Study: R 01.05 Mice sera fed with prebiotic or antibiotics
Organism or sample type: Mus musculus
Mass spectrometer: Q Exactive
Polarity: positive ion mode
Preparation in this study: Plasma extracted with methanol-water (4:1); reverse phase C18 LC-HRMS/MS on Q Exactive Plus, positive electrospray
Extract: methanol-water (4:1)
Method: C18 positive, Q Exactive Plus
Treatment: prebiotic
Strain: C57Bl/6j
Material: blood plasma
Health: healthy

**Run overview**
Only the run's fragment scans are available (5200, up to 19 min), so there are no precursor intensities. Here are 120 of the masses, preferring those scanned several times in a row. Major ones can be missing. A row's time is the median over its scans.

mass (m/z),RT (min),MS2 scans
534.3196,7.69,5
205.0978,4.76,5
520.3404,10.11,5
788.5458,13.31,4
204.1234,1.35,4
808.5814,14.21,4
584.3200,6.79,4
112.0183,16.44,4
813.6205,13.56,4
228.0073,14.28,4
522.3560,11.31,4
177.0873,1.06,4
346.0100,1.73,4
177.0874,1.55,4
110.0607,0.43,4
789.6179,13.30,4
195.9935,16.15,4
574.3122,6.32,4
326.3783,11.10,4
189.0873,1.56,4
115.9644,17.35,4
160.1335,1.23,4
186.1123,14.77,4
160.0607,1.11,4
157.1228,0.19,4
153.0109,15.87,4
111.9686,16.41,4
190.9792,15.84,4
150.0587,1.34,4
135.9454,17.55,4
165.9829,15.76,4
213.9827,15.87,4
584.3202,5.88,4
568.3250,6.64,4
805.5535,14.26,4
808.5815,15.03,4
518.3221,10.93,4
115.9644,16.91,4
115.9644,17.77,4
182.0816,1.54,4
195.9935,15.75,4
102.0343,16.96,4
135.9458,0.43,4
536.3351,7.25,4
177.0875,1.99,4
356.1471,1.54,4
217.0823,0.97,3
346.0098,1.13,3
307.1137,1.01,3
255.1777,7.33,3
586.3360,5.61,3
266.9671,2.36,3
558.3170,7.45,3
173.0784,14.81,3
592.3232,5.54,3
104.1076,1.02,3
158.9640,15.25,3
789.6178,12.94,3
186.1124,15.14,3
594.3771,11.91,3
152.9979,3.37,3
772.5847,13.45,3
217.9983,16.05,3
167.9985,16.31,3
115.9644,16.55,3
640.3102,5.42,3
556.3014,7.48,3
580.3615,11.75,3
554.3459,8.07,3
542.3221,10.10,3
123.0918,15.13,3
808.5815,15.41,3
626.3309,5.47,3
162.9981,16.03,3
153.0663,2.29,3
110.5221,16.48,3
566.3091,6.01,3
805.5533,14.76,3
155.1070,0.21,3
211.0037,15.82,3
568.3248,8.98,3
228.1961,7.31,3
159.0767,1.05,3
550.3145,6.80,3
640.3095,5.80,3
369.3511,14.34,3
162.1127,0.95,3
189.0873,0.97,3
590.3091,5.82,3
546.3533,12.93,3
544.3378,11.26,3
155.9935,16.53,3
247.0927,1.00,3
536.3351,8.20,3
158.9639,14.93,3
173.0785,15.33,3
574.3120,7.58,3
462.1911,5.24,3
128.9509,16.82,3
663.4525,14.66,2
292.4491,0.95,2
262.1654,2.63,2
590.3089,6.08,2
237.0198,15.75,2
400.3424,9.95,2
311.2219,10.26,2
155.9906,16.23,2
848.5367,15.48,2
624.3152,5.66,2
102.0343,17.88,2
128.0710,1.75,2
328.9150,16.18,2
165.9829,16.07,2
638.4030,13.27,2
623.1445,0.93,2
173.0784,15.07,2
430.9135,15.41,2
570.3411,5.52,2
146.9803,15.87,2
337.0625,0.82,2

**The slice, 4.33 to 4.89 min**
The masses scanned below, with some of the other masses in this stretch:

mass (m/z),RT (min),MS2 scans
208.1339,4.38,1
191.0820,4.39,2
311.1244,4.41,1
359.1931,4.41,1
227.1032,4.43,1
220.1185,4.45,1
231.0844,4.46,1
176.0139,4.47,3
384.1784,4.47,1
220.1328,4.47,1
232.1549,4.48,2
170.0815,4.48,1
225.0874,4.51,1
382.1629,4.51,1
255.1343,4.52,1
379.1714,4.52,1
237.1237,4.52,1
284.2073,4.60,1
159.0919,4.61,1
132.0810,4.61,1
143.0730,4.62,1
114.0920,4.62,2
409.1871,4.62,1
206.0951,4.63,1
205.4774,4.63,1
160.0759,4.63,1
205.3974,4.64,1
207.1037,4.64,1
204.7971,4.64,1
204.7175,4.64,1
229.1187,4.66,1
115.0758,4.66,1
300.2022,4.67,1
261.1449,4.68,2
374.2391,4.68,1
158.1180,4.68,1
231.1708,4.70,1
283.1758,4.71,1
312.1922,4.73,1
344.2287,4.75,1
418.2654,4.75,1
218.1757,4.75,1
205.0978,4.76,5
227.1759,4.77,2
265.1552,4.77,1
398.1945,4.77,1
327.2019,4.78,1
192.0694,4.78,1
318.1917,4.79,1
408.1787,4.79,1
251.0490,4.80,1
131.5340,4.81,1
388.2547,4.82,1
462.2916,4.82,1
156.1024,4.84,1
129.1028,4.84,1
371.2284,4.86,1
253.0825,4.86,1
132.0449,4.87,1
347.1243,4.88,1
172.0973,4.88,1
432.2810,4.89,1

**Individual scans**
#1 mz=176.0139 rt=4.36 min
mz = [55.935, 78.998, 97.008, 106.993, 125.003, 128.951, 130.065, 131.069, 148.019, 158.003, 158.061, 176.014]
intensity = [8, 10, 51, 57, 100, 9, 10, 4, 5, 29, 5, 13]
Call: Neutral losses: H2O to 158.003.

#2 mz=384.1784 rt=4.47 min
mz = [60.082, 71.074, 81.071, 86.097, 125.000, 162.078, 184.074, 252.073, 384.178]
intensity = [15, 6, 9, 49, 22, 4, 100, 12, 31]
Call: Fragments: 184.074 C5H15NO4P+, 125.000 C2H6O4P+, 86.097 C5H12N+, 60.082 C3H10N+. Tentatively the lipid LPC 7:1;O (C15H30NO8P, [M+H]+).

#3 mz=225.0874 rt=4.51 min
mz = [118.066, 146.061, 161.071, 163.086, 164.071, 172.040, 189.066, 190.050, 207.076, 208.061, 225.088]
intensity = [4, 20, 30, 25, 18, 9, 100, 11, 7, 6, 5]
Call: Fragments: 190.050 C10H8NO3+, 189.066 C10H9N2O2+, 172.040 C10H6NO2+, 164.071 C9H10NO2+, 161.071 C9H9N2O+, 146.061 C9H8NO+. Ion C10H13N2O4+, likely [M+H]+ of C10H12N2O4; structure open.

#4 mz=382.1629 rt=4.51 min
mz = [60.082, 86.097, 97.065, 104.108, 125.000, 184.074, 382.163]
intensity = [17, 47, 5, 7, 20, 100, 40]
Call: Fragments: 184.074 C5H15NO4P+, 125.000 C2H6O4P+, 104.108 C5H14NO+, 97.065 C6H9O+, 86.097 C5H12N+, 60.082 C3H10N+. Tentative composition C15H29NO8P+.

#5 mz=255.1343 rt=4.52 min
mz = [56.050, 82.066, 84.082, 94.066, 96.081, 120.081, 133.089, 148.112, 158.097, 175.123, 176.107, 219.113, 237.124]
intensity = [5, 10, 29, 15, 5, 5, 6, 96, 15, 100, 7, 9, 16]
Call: Peaks explained: 175.123 C11H15N2+, 148.112 C10H14N+. Likely pyrraline, NC(CCCCn1c(C=O)ccc1CO)C(=O)O (C12H18N2O4, [M+H]+). Class: Carboxylic acids and derivatives.
Ranked candidates for C12H18N2O4 [M+H]+:
  pyrraline, NC(CCCCn1c(C=O)ccc1CO)C(=O)O: 0.70
  NC(CCCCc1cc(CO)[nH]c1C=O)C(=O)O: 0.04
  something else: 0.26

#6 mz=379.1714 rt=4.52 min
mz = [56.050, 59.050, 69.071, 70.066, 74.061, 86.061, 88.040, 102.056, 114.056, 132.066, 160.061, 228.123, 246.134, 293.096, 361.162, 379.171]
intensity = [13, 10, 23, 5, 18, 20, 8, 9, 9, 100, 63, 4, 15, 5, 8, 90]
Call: Assigned ions: 160.061 C6H10NO4+, 132.066 C5H10NO3+, 86.061 C4H8NO+, 69.071 C5H9+. Ion C15H27N2O9+, likely [M+H]+ of C15H26N2O9; structure open.
Ranked candidates for C15H26N2O9 [M+H]+:
  CC(C)(O)CCOC(=O)CN(CCN(CC(=O)O)CC(=O)O)CC(=O)O (in silico): 0.17
  O=C(O)CN(CCN(CC(=O)O)CC(=O)OCCCCCO)CC(=O)O: 0.06
  something else: 0.77

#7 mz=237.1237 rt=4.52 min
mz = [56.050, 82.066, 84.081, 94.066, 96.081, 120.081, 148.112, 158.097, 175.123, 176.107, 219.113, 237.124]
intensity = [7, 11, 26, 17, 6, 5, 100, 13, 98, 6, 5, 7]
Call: Elutes with scan 5, and the two masses fit one molecule, C12H18N2O4, as [M+H]+ there and [M+H-H2O]+ here. So this ion is probably C12H17N2O3+.

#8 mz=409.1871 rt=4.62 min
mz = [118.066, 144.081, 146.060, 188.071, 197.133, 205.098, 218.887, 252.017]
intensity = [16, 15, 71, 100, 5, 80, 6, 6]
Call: Assigned ions: 205.098 C11H13N2O2+, 197.133 C15H17+, 188.071 C11H10NO2+, 146.060 C9H8NO+, 144.081 C10H10N+, 118.066 C8H8N+. The ion is C22H25N4O4+.

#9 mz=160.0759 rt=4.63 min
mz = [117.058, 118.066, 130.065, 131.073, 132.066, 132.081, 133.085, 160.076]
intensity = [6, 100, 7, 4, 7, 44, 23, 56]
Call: Peaks explained: 132.081 C9H10N+, 130.065 C9H8N+, 118.066 C8H8N+. Ion C10H10NO+, likely [M+H]+ of C10H9NO; structure open. Class: Indoles and derivatives.
Ranked candidates for C10H9NO [M+H]+:
  Indole-3-acetaldehyde, O=CCc1c[nH]c2ccccc12: 0.29
  something else: 0.71

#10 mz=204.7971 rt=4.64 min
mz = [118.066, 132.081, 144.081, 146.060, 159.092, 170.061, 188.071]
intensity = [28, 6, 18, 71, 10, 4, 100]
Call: No annotation.

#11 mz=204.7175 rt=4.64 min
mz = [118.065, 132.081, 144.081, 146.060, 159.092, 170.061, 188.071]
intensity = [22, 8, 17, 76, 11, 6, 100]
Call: No confident match or formula.

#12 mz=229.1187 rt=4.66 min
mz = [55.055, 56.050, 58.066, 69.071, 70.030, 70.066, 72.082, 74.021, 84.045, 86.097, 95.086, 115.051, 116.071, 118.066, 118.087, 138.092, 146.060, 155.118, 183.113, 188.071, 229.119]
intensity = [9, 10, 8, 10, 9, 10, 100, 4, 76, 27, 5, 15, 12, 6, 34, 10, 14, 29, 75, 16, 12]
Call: Assigned ions: 183.113 C9H15N2O2+, 118.087 C5H12NO2+, 84.045 C4H6NO+, 72.082 C4H10N+. The ion is C10H17N2O4+. Class: Carboxylic acids and derivatives.
Ranked candidates for C10H16N2O4 [M+H]+:
  Pyroglutamylvaline, CC(C)C(NC(=O)C1CCC(=O)N1)C(=O)O: 0.29
  3-(3,6-dioxo-5-propan-2-ylpiperazin-2-yl)propanoic acid, CC(C)C1NC(=O)C(CCC(=O)O)NC1=O: 0.07
  something else: 0.64

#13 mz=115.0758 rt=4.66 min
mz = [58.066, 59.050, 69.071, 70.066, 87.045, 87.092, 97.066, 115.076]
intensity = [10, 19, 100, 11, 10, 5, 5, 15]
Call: Neutral losses: C2H4 to 87.045, CH2O2 to 69.071. Low-mass fragments fit 87.045 C4H7O2+, 70.066 C4H8N+, 69.071 C5H9+, 59.050 C3H7O+, 58.066 C3H8N+.

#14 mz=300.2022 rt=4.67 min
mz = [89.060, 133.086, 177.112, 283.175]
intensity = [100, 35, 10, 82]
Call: Fragments: 283.175 C12H27O7+, 133.086 C6H13O3+, 89.060 C4H9O2+. [M+NH4]+ of C12H26O7: Hexaethylene glycol, OCCOCCOCCOCCOCCOCCO. Class: Organooxygen compounds.
Ranked candidates for C12H26O7 [M+NH4]+:
  Hexaethylene glycol, OCCOCCOCCOCCOCCOCCO: 0.94
  something else: 0.06

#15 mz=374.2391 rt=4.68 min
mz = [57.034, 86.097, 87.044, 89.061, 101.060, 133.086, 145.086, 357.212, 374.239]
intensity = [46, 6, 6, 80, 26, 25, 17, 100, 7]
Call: Assigned product ions: 357.212 C15H33O9+, 89.061 C4H9O2+, 57.034 C3H5O+. Ion C15H36NO9+, likely [M+NH4]+ of C15H32O9; structure open. Class: Glycerolipids.
Ranked candidates for C15H32O9 [M+NH4]+:
  1,3-bis[2-[2-(2-hydroxyethoxy)ethoxy]ethoxy]propan-2-ol, OCCOCCOCCOCC(O)COCCOCCOCCO: 0.32
  OCCOCCOCC(COCCOCCO)OCCOCCO: 0.07
  OCCOCCOCCOCCOCCOCCOCC(O)CO: 0.04
  something else: 0.57

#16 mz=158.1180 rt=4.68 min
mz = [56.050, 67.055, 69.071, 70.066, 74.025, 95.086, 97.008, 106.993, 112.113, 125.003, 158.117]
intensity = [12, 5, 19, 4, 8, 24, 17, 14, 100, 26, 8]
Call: Fragments: 112.113 C7H14N+, 95.086 C7H11+. The ion is C8H16NO2+.
Ranked candidates for C8H15NO2 [M+H]+:
  2-aminooct-5-enoic acid, CCC=CCCC(N)C(=O)O: 0.28
  5-propylpyrrolidine-2-carboxylic acid, CCCC1CCC(C(=O)O)N1: 0.04
  something else: 0.68

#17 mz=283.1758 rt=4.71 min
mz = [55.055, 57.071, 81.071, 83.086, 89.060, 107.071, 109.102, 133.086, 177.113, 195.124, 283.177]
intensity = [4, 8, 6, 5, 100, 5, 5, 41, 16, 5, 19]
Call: Comes out with scan 14, and together they fit one molecule, C12H26O7, as [M+NH4]+ there and [M+H]+ here. Fragments: 177.113 C8H17O4+, 133.086 C6H13O3+, 89.060 C4H9O2+. Likely Hexaethylene glycol, OCCOCCOCCOCCOCCOCCO (C12H26O7, [M+H]+).
Ranked candidates for C12H26O7 [M+H]+:
  Hexaethylene glycol, OCCOCCOCCOCCOCCOCCO: 0.81
  something else: 0.19

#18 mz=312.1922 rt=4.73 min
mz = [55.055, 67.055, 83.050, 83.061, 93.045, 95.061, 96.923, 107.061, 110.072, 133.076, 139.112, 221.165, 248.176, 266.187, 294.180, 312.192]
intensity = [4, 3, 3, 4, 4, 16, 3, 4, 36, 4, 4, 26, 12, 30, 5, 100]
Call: Fragments: 266.187 C14H24N3O2+, 110.072 C5H8N3+. Ion C15H26N3O4+, likely [M+H]+ of C15H25N3O4; structure open.
Ranked candidates for C15H25N3O4 [M+H]+:
  CCCCCC1OC(O)CC1n1cnc(CC(N)C(=O)O)c1: 0.29
  O=C(CCCCCCCCO)NC(Cc1cnc[nH]1)C(=O)O (in silico): 0.04
  something else: 0.67

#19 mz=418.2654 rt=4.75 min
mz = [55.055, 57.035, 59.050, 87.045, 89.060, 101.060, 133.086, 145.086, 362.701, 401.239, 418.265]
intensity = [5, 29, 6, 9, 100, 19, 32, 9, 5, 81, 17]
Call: Fragments: 401.239 C17H37O10+, 133.086 C6H13O3+, 89.060 C4H9O2+, 57.035 C3H5O+. Ion C17H40NO10+, likely [M+NH4]+ of C17H36O10; structure open.
Ranked candidates for C17H36O10 [M+NH4]+:
  OCCOCCOCCOCCOCC(O)COCCOCCOCCO (in silico): 0.14
  something else: 0.86

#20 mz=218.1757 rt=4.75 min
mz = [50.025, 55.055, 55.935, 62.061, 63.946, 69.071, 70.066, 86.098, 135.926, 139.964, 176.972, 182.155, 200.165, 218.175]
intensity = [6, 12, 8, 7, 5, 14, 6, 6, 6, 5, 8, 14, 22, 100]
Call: Fragment formulas: 200.165 C11H22NO2+, 69.071 C5H9+. The ion is C11H24NO3+.
Ranked candidates for C11H23NO3 [M+H]+:
  6-(4-hydroxypentylamino)hexanoic acid, CC(O)CCCNCCCCCC(=O)O: 0.12
  9-(2-hydroxyethylamino)nonanoic acid, O=C(O)CCCCCCCCNCCO: 0.07
  11-amino-10-hydroxyundecanoic acid, NCC(O)CCCCCCCCC(=O)O: 0.04
  8-(3-hydroxypropylamino)octanoic acid, O=C(O)CCCCCCCNCCCO: 0.03
  CCCCCCC(O)CC(=O)NCCO (in silico): 0.03
  something else: 0.71

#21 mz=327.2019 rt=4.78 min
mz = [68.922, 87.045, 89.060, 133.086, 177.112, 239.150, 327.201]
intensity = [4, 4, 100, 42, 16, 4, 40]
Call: Assigned ions: 239.150 C10H23O6+, 177.112 C8H17O4+, 133.086 C6H13O3+, 89.060 C4H9O2+. [M+H]+ of C14H30O8: heptaethylene glycol, OCCOCCOCCOCCOCCOCCOCCO. Class: Organooxygen compounds.
Ranked candidates for C14H30O8 [M+H]+:
  heptaethylene glycol, OCCOCCOCCOCCOCCOCCOCCO: 0.96
  something else: 0.04

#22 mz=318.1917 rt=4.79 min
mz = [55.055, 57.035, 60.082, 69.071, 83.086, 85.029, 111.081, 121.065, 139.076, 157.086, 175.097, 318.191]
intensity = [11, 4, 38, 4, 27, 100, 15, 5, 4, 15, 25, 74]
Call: Assigned ions: 85.029 C4H5O2+, 83.086 C6H11+, 60.082 C3H10N+. [M+H]+ of CAR 8:1;O2, C15H27NO6 (rule-based lipid annotation).

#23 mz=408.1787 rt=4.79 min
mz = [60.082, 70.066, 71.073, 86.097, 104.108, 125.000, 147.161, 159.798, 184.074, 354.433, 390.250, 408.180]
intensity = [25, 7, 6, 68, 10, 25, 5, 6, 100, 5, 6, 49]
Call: Fragments: 184.074 C5H15NO4P+, 125.000 C2H6O4P+, 104.108 C5H14NO+, 86.097 C5H12N+, 70.066 C4H8N+, 60.082 C3H10N+. Tentative composition C17H31NO8P+.

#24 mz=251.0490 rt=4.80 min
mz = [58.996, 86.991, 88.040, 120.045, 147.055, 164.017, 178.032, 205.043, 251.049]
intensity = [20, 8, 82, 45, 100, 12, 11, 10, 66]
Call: Peaks explained: 147.055 C8H7N2O+, 120.045 C7H6NO+, 88.040 C3H6NO2+. Ion C11H11N2O3S+, likely [M+H]+ of C11H10N2O3S; structure open.
Ranked candidates for C11H10N2O3S [M+H]+:
  O=C(O)C1CSC2(N1)C(=O)Nc1ccccc12: 0.26
  O=C(O)C1CSC2Nc3ccccc3C(=O)N21 (in silico): 0.09
  something else: 0.65

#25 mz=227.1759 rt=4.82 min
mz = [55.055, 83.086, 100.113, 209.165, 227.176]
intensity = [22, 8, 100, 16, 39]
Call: Peaks explained: 100.113 C6H14N+, 55.055 C4H7+. The ion is C12H23N2O2+.

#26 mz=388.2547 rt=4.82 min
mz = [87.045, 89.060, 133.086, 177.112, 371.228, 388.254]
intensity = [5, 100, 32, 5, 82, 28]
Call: Fragments: 371.228 C16H35O9+, 177.112 C8H17O4+, 133.086 C6H13O3+, 89.060 C4H9O2+, 87.045 C4H7O2+. [M+NH4]+ of C16H34O9: Octaethylene glycol, OCCOCCOCCOCCOCCOCCOCCOCCO. Class: Organooxygen compounds.
Ranked candidates for C16H34O9 [M+NH4]+:
  Octaethylene glycol, OCCOCCOCCOCCOCCOCCOCCOCCO: 0.92
  something else: 0.08

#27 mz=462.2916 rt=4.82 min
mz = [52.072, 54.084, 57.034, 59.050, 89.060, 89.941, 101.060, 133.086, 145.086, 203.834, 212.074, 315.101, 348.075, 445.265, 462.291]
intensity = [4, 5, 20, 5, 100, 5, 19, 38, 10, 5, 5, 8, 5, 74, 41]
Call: Assigned product ions: 445.265 C19H41O11+, 145.086 C7H13O3+, 133.086 C6H13O3+, 101.060 C5H9O2+, 89.060 C4H9O2+, 57.034 C3H5O+. Ion C19H44NO11+, likely [M+NH4]+ of C19H40O11; structure open.
Ranked candidates for C19H40O11 [M+NH4]+:
  OCCOCCOCCOCCOCC(O)COCCOCCOCCOCCO (in silico): 0.14
  OCCOCCOCCOCCOCCOCCOCCOCCOCC(O)CO (in silico): 0.03
  something else: 0.83

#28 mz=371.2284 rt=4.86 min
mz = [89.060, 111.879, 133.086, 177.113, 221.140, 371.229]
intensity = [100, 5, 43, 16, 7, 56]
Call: Appears at about the same time as scan 26, and the two masses fit one molecule, C16H34O9, as [M+NH4]+ there and [M+H]+ here. Fragments: 221.140 C10H21O5+, 177.113 C8H17O4+, 133.086 C6H13O3+, 89.060 C4H9O2+. [M+H]+ of C16H34O9: Octaethylene glycol, OCCOCCOCCOCCOCCOCCOCCOCCO. Class: Organooxygen compounds.
Ranked candidates for C16H34O9 [M+H]+:
  Octaethylene glycol, OCCOCCOCCOCCOCCOCCOCCOCCO: 0.91
  something else: 0.09

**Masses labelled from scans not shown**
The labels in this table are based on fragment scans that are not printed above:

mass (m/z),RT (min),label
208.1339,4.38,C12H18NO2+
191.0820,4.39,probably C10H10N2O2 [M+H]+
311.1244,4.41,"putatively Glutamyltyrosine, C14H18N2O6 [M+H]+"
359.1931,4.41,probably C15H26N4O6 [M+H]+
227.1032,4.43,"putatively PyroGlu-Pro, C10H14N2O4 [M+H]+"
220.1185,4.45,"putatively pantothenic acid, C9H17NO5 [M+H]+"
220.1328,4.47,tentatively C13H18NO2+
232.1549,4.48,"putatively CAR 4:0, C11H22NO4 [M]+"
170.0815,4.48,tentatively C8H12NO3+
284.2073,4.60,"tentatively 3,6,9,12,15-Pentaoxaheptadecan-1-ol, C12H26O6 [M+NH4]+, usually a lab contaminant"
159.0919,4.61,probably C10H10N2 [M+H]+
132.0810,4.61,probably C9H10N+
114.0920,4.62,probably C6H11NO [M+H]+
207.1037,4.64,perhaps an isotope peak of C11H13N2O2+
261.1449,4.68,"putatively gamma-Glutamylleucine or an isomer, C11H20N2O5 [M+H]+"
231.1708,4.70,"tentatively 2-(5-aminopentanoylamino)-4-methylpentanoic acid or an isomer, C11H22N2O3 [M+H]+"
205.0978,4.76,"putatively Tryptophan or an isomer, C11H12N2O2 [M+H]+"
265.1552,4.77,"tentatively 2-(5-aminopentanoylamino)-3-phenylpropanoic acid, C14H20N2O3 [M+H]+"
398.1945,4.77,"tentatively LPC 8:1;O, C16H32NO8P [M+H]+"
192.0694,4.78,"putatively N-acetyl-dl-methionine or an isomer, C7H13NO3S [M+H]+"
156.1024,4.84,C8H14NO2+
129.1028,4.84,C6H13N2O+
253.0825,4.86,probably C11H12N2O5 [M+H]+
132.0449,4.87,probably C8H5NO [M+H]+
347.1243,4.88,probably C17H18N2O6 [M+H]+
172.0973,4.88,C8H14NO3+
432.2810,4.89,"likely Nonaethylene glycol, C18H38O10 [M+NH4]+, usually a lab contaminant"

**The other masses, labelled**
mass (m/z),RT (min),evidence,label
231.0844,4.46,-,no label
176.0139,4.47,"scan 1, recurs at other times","no label (perhaps background, or a peak's tail)"
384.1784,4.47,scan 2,"tentatively LPC 7:1;O, C15H30NO8P [M+H]+"
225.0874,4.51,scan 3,probably C10H12N2O4 [M+H]+
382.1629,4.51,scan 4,tentatively C15H29NO8P+
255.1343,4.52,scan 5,"likely pyrraline, C12H18N2O4 [M+H]+"
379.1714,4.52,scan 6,probably C15H26N2O9 [M+H]+
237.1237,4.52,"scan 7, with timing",probably [M+H-H2O]+ of the molecule that gives 255.1343 (likely pyrraline)
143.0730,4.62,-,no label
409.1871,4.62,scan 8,C22H25N4O4+
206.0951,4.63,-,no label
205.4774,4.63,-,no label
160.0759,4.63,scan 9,probably C10H9NO [M+H]+
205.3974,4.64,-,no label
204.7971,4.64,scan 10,no label
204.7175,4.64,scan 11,no label
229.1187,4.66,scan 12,C10H17N2O4+
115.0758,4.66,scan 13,no label
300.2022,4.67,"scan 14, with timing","probably [M+NH4]+ of the molecule that gives 283.1758 (likely Hexaethylene glycol), usually a lab contaminant"
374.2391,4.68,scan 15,probably C15H32O9 [M+NH4]+
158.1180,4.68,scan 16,C8H16NO2+
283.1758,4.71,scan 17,"likely Hexaethylene glycol, C12H26O7 [M+H]+, usually a lab contaminant"
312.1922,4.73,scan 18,probably C15H25N3O4 [M+H]+
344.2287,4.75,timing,"probably [M+NH4]+ of the molecule that gives 327.2019 (heptaethylene glycol), usually a lab contaminant"
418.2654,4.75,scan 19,probably C17H36O10 [M+NH4]+
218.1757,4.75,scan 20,C11H24NO3+
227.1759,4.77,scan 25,C12H23N2O2+
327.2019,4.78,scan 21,"heptaethylene glycol, C14H30O8 [M+H]+, usually a lab contaminant"
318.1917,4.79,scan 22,"CAR 8:1;O2, C15H27NO6 [M+H]+"
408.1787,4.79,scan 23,tentatively C17H31NO8P+
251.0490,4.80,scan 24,probably C11H10N2O3S [M+H]+
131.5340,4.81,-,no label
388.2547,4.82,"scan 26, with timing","probably [M+NH4]+ of the molecule that gives 371.2284 (Octaethylene glycol), usually a lab contaminant"
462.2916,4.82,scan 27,probably C19H40O11 [M+NH4]+
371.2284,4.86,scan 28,"Octaethylene glycol, C16H34O9 [M+H]+, usually a lab contaminant"

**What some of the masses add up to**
- At 4.52 min, 2 masses probably come from one molecule, likely pyrraline (C12H18N2O4): 255.1343 [M+H]+ and 237.1237 [M+H-H2O]+.
- At 4.71 min, 2 masses probably come from one molecule, likely Hexaethylene glycol (C12H26O7), usually a lab contaminant: 283.1758 [M+H]+ and 300.2022 [M+NH4]+.
- At 4.78 min, 2 masses probably come from one molecule, heptaethylene glycol (C14H30O8), usually a lab contaminant: 327.2019 [M+H]+ and 344.2287 [M+NH4]+.
- At 4.86 min, 2 masses probably come from one molecule, Octaethylene glycol (C16H34O9), usually a lab contaminant: 371.2284 [M+H]+ and 388.2547 [M+NH4]+.